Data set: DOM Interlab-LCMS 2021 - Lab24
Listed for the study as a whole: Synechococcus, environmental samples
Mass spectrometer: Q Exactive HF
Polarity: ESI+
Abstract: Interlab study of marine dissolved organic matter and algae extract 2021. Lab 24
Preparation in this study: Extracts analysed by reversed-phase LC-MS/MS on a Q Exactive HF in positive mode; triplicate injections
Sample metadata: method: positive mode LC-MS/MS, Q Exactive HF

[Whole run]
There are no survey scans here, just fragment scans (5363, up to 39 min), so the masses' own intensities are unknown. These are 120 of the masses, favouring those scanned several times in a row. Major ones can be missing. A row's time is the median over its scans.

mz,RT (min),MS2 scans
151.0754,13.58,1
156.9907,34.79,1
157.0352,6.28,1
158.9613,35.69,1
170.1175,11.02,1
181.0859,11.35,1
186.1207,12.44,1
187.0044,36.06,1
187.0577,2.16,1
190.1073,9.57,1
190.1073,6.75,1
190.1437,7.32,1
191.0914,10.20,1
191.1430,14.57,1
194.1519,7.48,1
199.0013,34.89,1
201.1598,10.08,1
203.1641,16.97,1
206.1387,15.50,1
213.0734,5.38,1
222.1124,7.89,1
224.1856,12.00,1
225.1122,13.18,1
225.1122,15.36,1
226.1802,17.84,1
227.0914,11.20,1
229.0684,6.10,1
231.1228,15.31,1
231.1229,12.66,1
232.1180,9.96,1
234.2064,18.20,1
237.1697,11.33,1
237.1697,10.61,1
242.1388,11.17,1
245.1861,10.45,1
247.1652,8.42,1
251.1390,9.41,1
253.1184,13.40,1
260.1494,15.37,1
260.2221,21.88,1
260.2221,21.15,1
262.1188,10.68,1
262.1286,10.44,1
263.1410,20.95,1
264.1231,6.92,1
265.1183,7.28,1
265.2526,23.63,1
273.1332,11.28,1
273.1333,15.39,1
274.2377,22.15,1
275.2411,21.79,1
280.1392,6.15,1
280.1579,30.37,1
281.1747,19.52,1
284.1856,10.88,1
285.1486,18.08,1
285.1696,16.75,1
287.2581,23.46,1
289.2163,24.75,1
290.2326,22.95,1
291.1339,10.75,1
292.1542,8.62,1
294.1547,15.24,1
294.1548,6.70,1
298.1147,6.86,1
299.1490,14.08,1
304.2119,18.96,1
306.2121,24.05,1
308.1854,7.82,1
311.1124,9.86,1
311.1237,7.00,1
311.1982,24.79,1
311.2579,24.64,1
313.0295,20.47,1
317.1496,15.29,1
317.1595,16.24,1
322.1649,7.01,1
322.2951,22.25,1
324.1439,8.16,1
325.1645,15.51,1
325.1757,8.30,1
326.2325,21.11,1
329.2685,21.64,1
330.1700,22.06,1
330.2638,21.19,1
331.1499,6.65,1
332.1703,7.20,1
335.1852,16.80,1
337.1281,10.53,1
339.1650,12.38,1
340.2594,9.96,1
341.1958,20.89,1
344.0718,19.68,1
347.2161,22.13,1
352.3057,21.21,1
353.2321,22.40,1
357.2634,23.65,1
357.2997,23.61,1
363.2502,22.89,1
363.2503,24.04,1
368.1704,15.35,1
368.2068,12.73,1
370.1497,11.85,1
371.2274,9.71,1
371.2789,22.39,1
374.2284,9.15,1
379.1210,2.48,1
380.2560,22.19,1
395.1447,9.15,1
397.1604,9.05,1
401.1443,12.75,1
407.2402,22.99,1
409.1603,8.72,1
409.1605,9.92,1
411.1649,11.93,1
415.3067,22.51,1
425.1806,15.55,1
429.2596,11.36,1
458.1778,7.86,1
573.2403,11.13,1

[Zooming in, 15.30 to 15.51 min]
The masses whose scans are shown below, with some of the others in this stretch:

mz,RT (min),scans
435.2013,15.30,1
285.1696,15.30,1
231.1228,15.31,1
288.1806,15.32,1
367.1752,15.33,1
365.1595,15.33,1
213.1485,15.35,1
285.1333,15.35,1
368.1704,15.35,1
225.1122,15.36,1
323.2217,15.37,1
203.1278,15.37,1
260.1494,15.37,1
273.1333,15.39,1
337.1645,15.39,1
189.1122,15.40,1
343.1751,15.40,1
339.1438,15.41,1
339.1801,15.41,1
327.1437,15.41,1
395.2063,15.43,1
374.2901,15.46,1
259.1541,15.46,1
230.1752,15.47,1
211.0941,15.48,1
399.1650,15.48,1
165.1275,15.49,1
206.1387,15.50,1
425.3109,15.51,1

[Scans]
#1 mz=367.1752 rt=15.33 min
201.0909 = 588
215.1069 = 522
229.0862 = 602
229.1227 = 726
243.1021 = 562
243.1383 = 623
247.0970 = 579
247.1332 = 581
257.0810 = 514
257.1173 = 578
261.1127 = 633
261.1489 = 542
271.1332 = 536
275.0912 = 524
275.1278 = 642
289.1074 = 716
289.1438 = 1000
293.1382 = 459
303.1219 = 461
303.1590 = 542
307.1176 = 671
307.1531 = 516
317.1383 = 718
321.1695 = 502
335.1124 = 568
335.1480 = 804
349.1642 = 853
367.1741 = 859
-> Likely formula C19H26O7 ([M+H]+, ion C19H27O7+). Estimated probability 0.93.
Peak assignments: 367.1741 C19H27O7+ (precursor); 349.1642 C19H25O6+; 321.1695 C18H25O5+; 317.1383 C18H21O5+; 307.1176 C16H19O6+; 303.1590 C18H23O4+; 303.1219 C17H19O5+; 293.1382 C16H21O5+; 289.1438 C17H21O4+; 289.1074 C16H17O5+; 275.1278 C16H19O4+; 271.1332 C17H19O3+; 261.1489 C16H21O3+; 261.1127 C15H17O4+; 257.1173 C16H17O3+; 247.1332 C15H19O3+; 247.0970 C14H15O4+; 243.1383 C16H19O2+; 229.1227 C15H17O2+; 215.1069 C14H15O2+; 201.0909 C13H13O2+

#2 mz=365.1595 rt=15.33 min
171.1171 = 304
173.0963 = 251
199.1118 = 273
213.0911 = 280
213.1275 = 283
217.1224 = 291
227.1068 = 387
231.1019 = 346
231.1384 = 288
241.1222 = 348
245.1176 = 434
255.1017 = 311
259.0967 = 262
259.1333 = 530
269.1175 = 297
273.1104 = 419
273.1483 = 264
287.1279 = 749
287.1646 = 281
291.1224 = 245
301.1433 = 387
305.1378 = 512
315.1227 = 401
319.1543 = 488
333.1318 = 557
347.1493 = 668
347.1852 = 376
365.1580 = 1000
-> Likely formula C19H24O7 ([M+H]+, ion C19H25O7+). Estimated probability 0.86.
Peak assignments: 365.1580 C19H25O7+ (precursor); 347.1493 C19H23O6+; 319.1543 C18H23O5+; 315.1227 C18H19O5+; 305.1378 C17H21O5+; 301.1433 C18H21O4+; 291.1224 C16H19O5+; 287.1646 C18H23O3+; 287.1279 C17H19O4+; 273.1483 C17H21O3+; 269.1175 C17H17O3+; 259.1333 C16H19O3+; 259.0967 C15H15O4+; 255.1017 C16H15O3+; 245.1176 C15H17O3+; 241.1222 C16H17O2+; 231.1384 C15H19O2+; 231.1019 C14H15O3+; 227.1068 C15H15O2+; 217.1224 C14H17O2+; 213.1275 C15H17O+; 213.0911 C14H13O2+; 199.1118 C14H15O+; 173.0963 C12H13O+; 171.1171 C13H15+

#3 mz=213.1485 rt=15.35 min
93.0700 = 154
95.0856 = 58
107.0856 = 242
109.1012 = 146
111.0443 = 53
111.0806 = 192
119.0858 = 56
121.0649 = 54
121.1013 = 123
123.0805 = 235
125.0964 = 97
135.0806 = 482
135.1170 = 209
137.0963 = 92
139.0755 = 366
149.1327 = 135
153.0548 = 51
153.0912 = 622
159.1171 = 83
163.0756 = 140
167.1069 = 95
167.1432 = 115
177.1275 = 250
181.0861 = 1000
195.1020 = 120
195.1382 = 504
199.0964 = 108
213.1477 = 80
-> Likely formula C12H20O3 ([M+H]+, ion C12H21O3+). Estimated probability 0.90.
Peak assignments: 213.1477 C12H21O3+ (precursor); 195.1382 C12H19O2+; 177.1275 C12H17O+; 167.1432 C11H19O+; 167.1069 C10H15O2+; 159.1171 C12H15+; 153.0912 C9H13O2+; 149.1327 C11H17+; 139.0755 C8H11O2+; 137.0963 C9H13O+; 135.1170 C10H15+; 135.0806 C9H11O+; 125.0964 C8H13O+; 123.0805 C8H11O+; 121.1013 C9H13+; 119.0858 C9H11+; 111.0806 C7H11O+; 111.0443 C6H7O2+; 109.1012 C8H13+; 107.0856 C8H11+; 95.0856 C7H11+; 93.0700 C7H9+

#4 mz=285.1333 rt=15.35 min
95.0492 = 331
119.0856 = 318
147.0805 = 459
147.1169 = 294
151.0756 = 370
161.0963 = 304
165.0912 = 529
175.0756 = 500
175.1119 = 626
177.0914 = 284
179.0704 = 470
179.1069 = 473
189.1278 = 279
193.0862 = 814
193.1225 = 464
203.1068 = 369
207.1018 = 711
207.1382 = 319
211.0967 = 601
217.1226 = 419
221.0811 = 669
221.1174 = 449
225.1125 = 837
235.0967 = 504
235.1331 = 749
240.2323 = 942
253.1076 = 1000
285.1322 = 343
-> Likely formula C14H20O6 ([M+H]+, ion C14H21O6+). Estimated probability 0.84.
Peak assignments: 285.1322 C14H21O6+ (precursor); 253.1076 C13H17O5+; 235.0967 C13H15O4+; 225.1125 C12H17O4+; 221.1174 C13H17O3+; 221.0811 C12H13O4+; 211.0967 C11H15O4+; 207.1382 C13H19O2+; 207.1018 C12H15O3+; 203.1068 C13H15O2+; 193.1225 C12H17O2+; 193.0862 C11H13O3+; 189.1278 C13H17O+; 179.1069 C11H15O2+; 179.0704 C10H11O3+; 177.0914 C11H13O2+; 175.1119 C12H15O+; 175.0756 C11H11O2+; 165.0912 C10H13O2+; 161.0963 C11H13O+; 151.0756 C9H11O2+; 147.1169 C11H15+; 147.0805 C10H11O+; 119.0856 C9H11+; 95.0492 C6H7O+

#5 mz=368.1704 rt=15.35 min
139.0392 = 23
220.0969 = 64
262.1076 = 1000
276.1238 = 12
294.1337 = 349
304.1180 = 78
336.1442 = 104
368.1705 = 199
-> The ion is C18H26NO7+. Estimated probability 1.00.
Peak assignments: 368.1705 C18H26NO7+ (precursor); 336.1442 C17H22NO6+; 304.1180 C16H18NO5+; 294.1337 C15H20NO5+; 262.1076 C14H16NO4+; 220.0969 C12H14NO3+

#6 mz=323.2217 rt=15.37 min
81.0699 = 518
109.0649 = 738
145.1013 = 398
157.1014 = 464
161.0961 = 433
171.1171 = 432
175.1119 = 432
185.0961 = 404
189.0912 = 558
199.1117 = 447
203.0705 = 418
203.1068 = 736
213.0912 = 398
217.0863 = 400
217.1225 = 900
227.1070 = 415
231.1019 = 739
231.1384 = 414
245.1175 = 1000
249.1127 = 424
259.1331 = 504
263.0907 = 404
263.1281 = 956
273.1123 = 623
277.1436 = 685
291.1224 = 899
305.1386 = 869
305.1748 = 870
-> The ion is C19H31O4+. A better scan would help confirm this. Some main peaks are unassigned, so the spectrum may be mixed.

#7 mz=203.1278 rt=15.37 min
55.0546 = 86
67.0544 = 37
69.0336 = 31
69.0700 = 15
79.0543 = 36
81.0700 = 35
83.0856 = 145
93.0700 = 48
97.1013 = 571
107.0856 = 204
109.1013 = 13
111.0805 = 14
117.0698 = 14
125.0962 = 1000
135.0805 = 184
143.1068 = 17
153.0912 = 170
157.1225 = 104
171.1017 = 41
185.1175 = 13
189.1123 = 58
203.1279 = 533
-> [M+H]+ of C10H18O4; a weak lead is COC(=O)CCCCCCCC(=O)O or something close to it. Estimated probability 0.52.
Peak assignments: 203.1279 C10H19O4+ (precursor); 189.1123 C9H17O4+; 171.1017 C9H15O3+; 157.1225 C9H17O2+; 153.0912 C9H13O2+; 135.0805 C9H11O+; 125.0962 C8H13O+; 107.0856 C8H11+; 97.1013 C7H13+; 93.0700 C7H9+; 83.0856 C6H11+; 55.0546 C4H7+
Structure candidates for C10H18O4 [M+H]+, most likely first: COC(=O)CCCCCCCC(=O)O: 40%; Sebacic acid, O=C(O)CCCCCCCCC(=O)O: 9%; none of these: 51%

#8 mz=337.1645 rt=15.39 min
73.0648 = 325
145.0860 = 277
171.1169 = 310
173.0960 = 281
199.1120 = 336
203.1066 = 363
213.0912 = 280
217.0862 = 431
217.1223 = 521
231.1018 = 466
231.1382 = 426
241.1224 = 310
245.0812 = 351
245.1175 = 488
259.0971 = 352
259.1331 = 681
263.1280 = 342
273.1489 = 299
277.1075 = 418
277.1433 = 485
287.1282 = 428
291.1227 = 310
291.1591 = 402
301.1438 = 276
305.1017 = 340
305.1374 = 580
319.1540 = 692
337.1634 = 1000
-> Likely formula C18H24O6 ([M+H]+, ion C18H25O6+). Estimated probability 0.94.
Peak assignments: 337.1634 C18H25O6+ (precursor); 319.1540 C18H23O5+; 301.1438 C18H21O4+; 291.1591 C17H23O4+; 291.1227 C16H19O5+; 287.1282 C17H19O4+; 277.1433 C16H21O4+; 277.1075 C15H17O5+; 273.1489 C17H21O3+; 263.1280 C15H19O4+; 259.1331 C16H19O3+; 259.0971 C15H15O4+; 245.1175 C15H17O3+; 241.1224 C16H17O2+; 231.1382 C15H19O2+; 231.1018 C14H15O3+; 217.1223 C14H17O2+; 217.0862 C13H13O3+; 203.1066 C13H15O2+; 199.1120 C14H15O+; 173.0960 C12H13O+; 171.1169 C13H15+; 145.0860 C7H13O3+; 73.0648 C4H9O+

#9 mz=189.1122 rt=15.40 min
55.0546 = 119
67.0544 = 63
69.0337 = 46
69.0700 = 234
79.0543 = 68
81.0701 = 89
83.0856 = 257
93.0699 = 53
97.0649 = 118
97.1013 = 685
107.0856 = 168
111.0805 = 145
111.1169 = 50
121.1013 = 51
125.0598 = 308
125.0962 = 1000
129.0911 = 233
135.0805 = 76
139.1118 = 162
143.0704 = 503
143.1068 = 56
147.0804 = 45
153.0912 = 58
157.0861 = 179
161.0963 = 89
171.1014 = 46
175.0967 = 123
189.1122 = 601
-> Level 3: C9H16O4 | [M+H]+ | Azelaic acid or isomer | O=C(O)CCCCCCCC(=O)O Shorthand FA 9:1;O2.
Peak assignments: 189.1122 C9H17O4+ (precursor); 171.1014 C9H15O3+; 153.0912 C9H13O2+; 143.1068 C8H15O2+; 135.0805 C9H11O+; 125.0962 C8H13O+; 111.0805 C7H11O+; 107.0856 C8H11+; 97.1013 C7H13+; 93.0699 C7H9+; 83.0856 C6H11+; 81.0701 C6H9+; 79.0543 C6H7+; 69.0700 C5H9+; 69.0337 C4H5O+; 67.0544 C5H7+; 55.0546 C4H7+

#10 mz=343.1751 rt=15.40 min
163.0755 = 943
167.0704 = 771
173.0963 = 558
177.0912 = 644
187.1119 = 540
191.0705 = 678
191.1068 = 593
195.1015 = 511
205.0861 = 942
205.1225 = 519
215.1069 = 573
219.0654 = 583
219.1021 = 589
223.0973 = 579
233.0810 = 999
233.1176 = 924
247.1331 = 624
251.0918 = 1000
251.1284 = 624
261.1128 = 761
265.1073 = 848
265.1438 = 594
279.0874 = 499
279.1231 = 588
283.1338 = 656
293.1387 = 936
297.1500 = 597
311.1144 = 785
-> Likely formula C17H26O7 ([M+H]+, ion C17H27O7+). Estimated probability 0.82.
Peak assignments: 293.1387 C16H21O5+; 279.1231 C15H19O5+; 265.1438 C15H21O4+; 265.1073 C14H17O5+; 261.1128 C15H17O4+; 251.1284 C14H19O4+; 247.1331 C15H19O3+; 233.1176 C14H17O3+; 223.0973 C12H15O4+; 215.1069 C14H15O2+; 205.1225 C13H17O2+; 195.1015 C11H15O3+; 191.1068 C12H15O2+; 187.1119 C13H15O+; 177.0912 C11H13O2+; 173.0963 C12H13O+; 167.0704 C9H11O3+; 163.0755 C10H11O2+

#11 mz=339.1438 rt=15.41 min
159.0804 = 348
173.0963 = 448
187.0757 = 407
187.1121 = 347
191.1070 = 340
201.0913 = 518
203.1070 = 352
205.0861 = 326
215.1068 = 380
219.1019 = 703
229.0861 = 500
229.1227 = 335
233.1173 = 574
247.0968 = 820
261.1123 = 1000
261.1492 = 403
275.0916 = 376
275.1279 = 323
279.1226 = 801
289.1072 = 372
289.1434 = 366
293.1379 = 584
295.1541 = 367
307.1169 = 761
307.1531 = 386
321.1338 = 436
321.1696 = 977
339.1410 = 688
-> Precursor loses H2O to 321.1338, CH4O to 307.1169, CH2O2 to 293.1379, C2H4O2 to 279.1226. No confident formula. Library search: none.

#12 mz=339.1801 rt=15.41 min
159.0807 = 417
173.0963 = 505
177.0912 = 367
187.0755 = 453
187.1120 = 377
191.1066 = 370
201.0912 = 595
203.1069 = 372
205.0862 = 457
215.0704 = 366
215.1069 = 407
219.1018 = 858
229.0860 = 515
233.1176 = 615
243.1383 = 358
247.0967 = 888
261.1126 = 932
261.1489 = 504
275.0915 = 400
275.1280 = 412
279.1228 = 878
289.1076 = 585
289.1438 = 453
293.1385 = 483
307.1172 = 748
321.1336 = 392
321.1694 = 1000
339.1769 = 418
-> Likely formula C18H26O6 ([M+H]+, ion C18H27O6+). Estimated probability 0.76.
Peak assignments: 339.1769 C18H27O6+ (precursor); 321.1694 C18H25O5+; 293.1385 C16H21O5+; 289.1438 C17H21O4+; 279.1228 C15H19O5+; 275.1280 C16H19O4+; 261.1489 C16H21O3+; 261.1126 C15H17O4+; 243.1383 C16H19O2+; 233.1176 C14H17O3+; 219.1018 C13H15O3+; 205.0862 C12H13O3+; 203.1069 C13H15O2+; 191.1066 C12H15O2+; 187.1120 C13H15O+; 177.0912 C11H13O2+; 173.0963 C12H13O+; 159.0807 C11H11O+

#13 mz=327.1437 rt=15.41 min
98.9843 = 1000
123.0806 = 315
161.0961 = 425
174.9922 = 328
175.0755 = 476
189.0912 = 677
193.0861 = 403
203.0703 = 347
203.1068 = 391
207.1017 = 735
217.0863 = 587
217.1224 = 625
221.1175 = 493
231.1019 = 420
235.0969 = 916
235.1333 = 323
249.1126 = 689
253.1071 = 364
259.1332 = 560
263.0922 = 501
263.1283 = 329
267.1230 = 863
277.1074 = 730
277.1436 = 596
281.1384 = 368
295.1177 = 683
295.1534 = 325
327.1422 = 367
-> Likely formula C16H22O7 ([M+H]+, ion C16H23O7+). Estimated probability 0.84.
Peak assignments: 327.1422 C16H23O7+ (precursor); 295.1177 C15H19O6+; 281.1384 C15H21O5+; 277.1074 C15H17O5+; 267.1230 C14H19O5+; 263.1283 C15H19O4+; 263.0922 C14H15O5+; 253.1071 C13H17O5+; 249.1126 C14H17O4+; 235.1333 C14H19O3+; 235.0969 C13H15O4+; 231.1019 C14H15O3+; 221.1175 C13H17O3+; 217.1224 C14H17O2+; 217.0863 C13H13O3+; 207.1017 C12H15O3+; 203.1068 C13H15O2+; 193.0861 C11H13O3+; 189.0912 C12H13O2+; 175.0755 C11H11O2+; 161.0961 C11H13O+; 123.0806 C8H11O+

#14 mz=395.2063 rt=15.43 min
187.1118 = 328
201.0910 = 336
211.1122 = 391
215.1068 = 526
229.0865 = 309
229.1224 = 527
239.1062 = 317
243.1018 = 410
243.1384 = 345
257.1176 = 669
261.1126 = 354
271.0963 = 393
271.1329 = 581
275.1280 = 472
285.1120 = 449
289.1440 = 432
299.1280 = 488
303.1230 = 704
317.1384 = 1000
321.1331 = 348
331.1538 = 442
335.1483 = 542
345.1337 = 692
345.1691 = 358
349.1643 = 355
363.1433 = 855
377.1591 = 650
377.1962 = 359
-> Likely formula C21H30O7 ([M+H]+, ion C21H31O7+). Estimated probability 0.88.
Peak assignments: 377.1962 C21H29O6+; 349.1643 C19H25O6+; 345.1691 C20H25O5+; 335.1483 C18H23O6+; 331.1538 C19H23O5+; 321.1331 C17H21O6+; 317.1384 C18H21O5+; 299.1280 C18H19O4+; 289.1440 C17H21O4+; 275.1280 C16H19O4+; 261.1126 C15H17O4+; 243.1384 C16H19O2+; 229.1224 C15H17O2+; 215.1068 C14H15O2+; 211.1122 C15H15O+; 201.0910 C13H13O2+; 187.1118 C13H15O+

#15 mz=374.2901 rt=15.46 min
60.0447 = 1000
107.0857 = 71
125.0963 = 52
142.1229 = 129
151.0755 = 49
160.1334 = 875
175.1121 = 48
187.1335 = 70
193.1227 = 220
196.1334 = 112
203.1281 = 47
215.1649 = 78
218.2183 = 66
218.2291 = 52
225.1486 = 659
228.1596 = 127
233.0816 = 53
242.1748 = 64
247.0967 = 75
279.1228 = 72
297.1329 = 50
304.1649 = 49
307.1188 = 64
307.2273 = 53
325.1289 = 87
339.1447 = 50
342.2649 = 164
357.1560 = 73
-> Likely formula C20H39NO5 ([M+H]+, ion C20H40NO5+). Estimated probability 0.74.
Peak assignments: 342.2649 C19H36NO4+; 307.2273 C19H31O3+; 242.1748 C13H24NO3+; 228.1596 C12H22NO3+; 215.1649 C12H23O3+; 203.1281 C10H19O4+; 196.1334 C11H18NO2+; 193.1227 C12H17O2+; 187.1335 C10H19O3+; 175.1121 C12H15O+; 160.1334 C8H18NO2+; 151.0755 C9H11O2+; 142.1229 C8H16NO+; 125.0963 C8H13O+; 107.0857 C8H11+; 60.0447 C2H6NO+

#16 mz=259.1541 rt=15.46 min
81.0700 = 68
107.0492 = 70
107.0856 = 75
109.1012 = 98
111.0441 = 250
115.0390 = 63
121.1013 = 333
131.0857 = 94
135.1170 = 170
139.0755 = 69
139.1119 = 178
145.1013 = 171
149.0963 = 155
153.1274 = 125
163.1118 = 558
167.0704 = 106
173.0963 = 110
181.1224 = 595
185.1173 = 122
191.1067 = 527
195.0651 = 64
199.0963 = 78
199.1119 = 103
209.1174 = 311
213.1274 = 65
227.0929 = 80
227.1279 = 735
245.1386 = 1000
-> Likely formula C13H22O5 ([M+H]+, ion C13H23O5+). Estimated probability 0.92.
Peak assignments: 245.1386 C12H21O5+; 227.1279 C12H19O4+; 209.1174 C12H17O3+; 199.0963 C10H15O4+; 191.1067 C12H15O2+; 185.1173 C10H17O3+; 181.1224 C11H17O2+; 173.0963 C12H13O+; 163.1118 C11H15O+; 153.1274 C10H17O+; 149.0963 C10H13O+; 145.1013 C11H13+; 139.1119 C9H15O+; 139.0755 C8H11O2+; 135.1170 C10H15+; 131.0857 C10H11+; 121.1013 C9H13+; 115.0390 C5H7O3+; 111.0441 C6H7O2+; 109.1012 C8H13+; 107.0856 C8H11+; 107.0492 C7H7O+; 81.0700 C6H9+

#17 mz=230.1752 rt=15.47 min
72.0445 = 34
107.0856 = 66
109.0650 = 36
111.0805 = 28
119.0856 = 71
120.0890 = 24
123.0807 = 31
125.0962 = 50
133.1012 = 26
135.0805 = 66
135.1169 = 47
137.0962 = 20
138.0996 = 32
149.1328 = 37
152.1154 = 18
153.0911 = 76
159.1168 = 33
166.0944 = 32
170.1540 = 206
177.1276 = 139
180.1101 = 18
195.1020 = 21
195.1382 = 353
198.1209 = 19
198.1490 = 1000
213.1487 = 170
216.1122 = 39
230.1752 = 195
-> The ion is C12H24NO3+. Estimated probability 1.00.
Peak assignments: 230.1752 C12H24NO3+ (precursor); 213.1487 C12H21O3+; 198.1490 C11H20NO2+; 195.1382 C12H19O2+; 177.1276 C12H17O+; 170.1540 C10H20NO+; 153.0911 C9H13O2+; 135.1169 C10H15+; 135.0805 C9H11O+; 125.0962 C8H13O+; 119.0856 C9H11+; 107.0856 C8H11+

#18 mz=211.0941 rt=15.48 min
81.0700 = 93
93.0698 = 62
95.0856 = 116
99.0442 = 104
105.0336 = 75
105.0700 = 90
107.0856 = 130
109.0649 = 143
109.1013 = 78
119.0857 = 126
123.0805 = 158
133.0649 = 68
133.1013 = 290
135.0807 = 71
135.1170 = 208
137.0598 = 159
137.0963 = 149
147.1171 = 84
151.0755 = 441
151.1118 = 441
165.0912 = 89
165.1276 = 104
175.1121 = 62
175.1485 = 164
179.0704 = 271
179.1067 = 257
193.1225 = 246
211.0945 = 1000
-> Likely formula C9H16O4 ([M+Na]+, ion C9H16NaO4+).

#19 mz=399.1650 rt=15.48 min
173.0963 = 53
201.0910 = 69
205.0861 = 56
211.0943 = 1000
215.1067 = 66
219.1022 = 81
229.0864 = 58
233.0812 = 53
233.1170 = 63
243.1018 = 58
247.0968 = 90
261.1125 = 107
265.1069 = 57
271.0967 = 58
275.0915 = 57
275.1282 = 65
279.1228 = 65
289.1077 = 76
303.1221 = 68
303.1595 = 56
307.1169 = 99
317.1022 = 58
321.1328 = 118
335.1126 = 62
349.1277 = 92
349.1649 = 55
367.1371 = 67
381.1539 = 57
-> The ion is C19H27O9+. This ion alone may not settle the call. Some main peaks are unassigned, so the spectrum may be mixed.

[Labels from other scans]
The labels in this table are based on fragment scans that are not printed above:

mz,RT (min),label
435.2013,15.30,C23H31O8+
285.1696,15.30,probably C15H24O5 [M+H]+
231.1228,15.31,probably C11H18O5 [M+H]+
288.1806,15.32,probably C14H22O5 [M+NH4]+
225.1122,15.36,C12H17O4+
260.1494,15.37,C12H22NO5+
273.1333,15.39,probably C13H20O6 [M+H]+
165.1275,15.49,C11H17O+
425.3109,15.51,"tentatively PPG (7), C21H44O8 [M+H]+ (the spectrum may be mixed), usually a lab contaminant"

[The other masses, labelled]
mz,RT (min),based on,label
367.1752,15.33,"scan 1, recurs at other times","probably C19H26O7 [M+H]+ (perhaps background, or a peak's tail)"
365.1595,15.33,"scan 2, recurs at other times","probably C19H24O7 [M+H]+ (perhaps background, or a peak's tail)"
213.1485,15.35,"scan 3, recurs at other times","probably C12H20O3 [M+H]+ (perhaps background, or a peak's tail)"
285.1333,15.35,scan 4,probably C14H20O6 [M+H]+
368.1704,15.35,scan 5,C18H26NO7+
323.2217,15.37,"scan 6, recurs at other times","probably C19H31O4+ (the spectrum may be mixed) (perhaps background, or a peak's tail)"
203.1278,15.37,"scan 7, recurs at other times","tentatively COC(=O)CCCCCCCC(=O)O or an isomer, C10H18O4 [M+H]+ (perhaps background, or a peak's tail)"
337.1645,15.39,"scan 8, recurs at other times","probably C18H24O6 [M+H]+ (perhaps background, or a peak's tail)"
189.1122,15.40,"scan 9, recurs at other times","tentatively Azelaic acid or an isomer, C9H16O4 [M+H]+ (perhaps background, or a peak's tail)"
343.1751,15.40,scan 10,probably C17H26O7 [M+H]+
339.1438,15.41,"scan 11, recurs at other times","unknown (perhaps background, or a peak's tail)"
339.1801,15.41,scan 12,probably C18H26O6 [M+H]+
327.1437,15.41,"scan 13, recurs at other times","probably C16H22O7 [M+H]+ (perhaps background, or a peak's tail)"
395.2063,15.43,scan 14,probably C21H30O7 [M+H]+
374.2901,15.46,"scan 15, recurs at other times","probably C20H39NO5 [M+H]+ (perhaps background, or a peak's tail)"
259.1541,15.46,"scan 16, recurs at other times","probably C13H22O5 [M+H]+ (perhaps background, or a peak's tail)"
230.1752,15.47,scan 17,C12H24NO3+
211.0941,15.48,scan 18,probably C9H16O4 [M+Na]+
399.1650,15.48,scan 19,probably C19H27O9+ (the spectrum may be mixed)
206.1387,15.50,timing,probably [M+NH4]+ of the molecule that gives 211.0941 (C9H16O4)

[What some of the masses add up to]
- At 15.48 min, 2 masses probably come from one molecule, C9H16O4: 211.0941 [M+Na]+ and 206.1387 [M+NH4]+.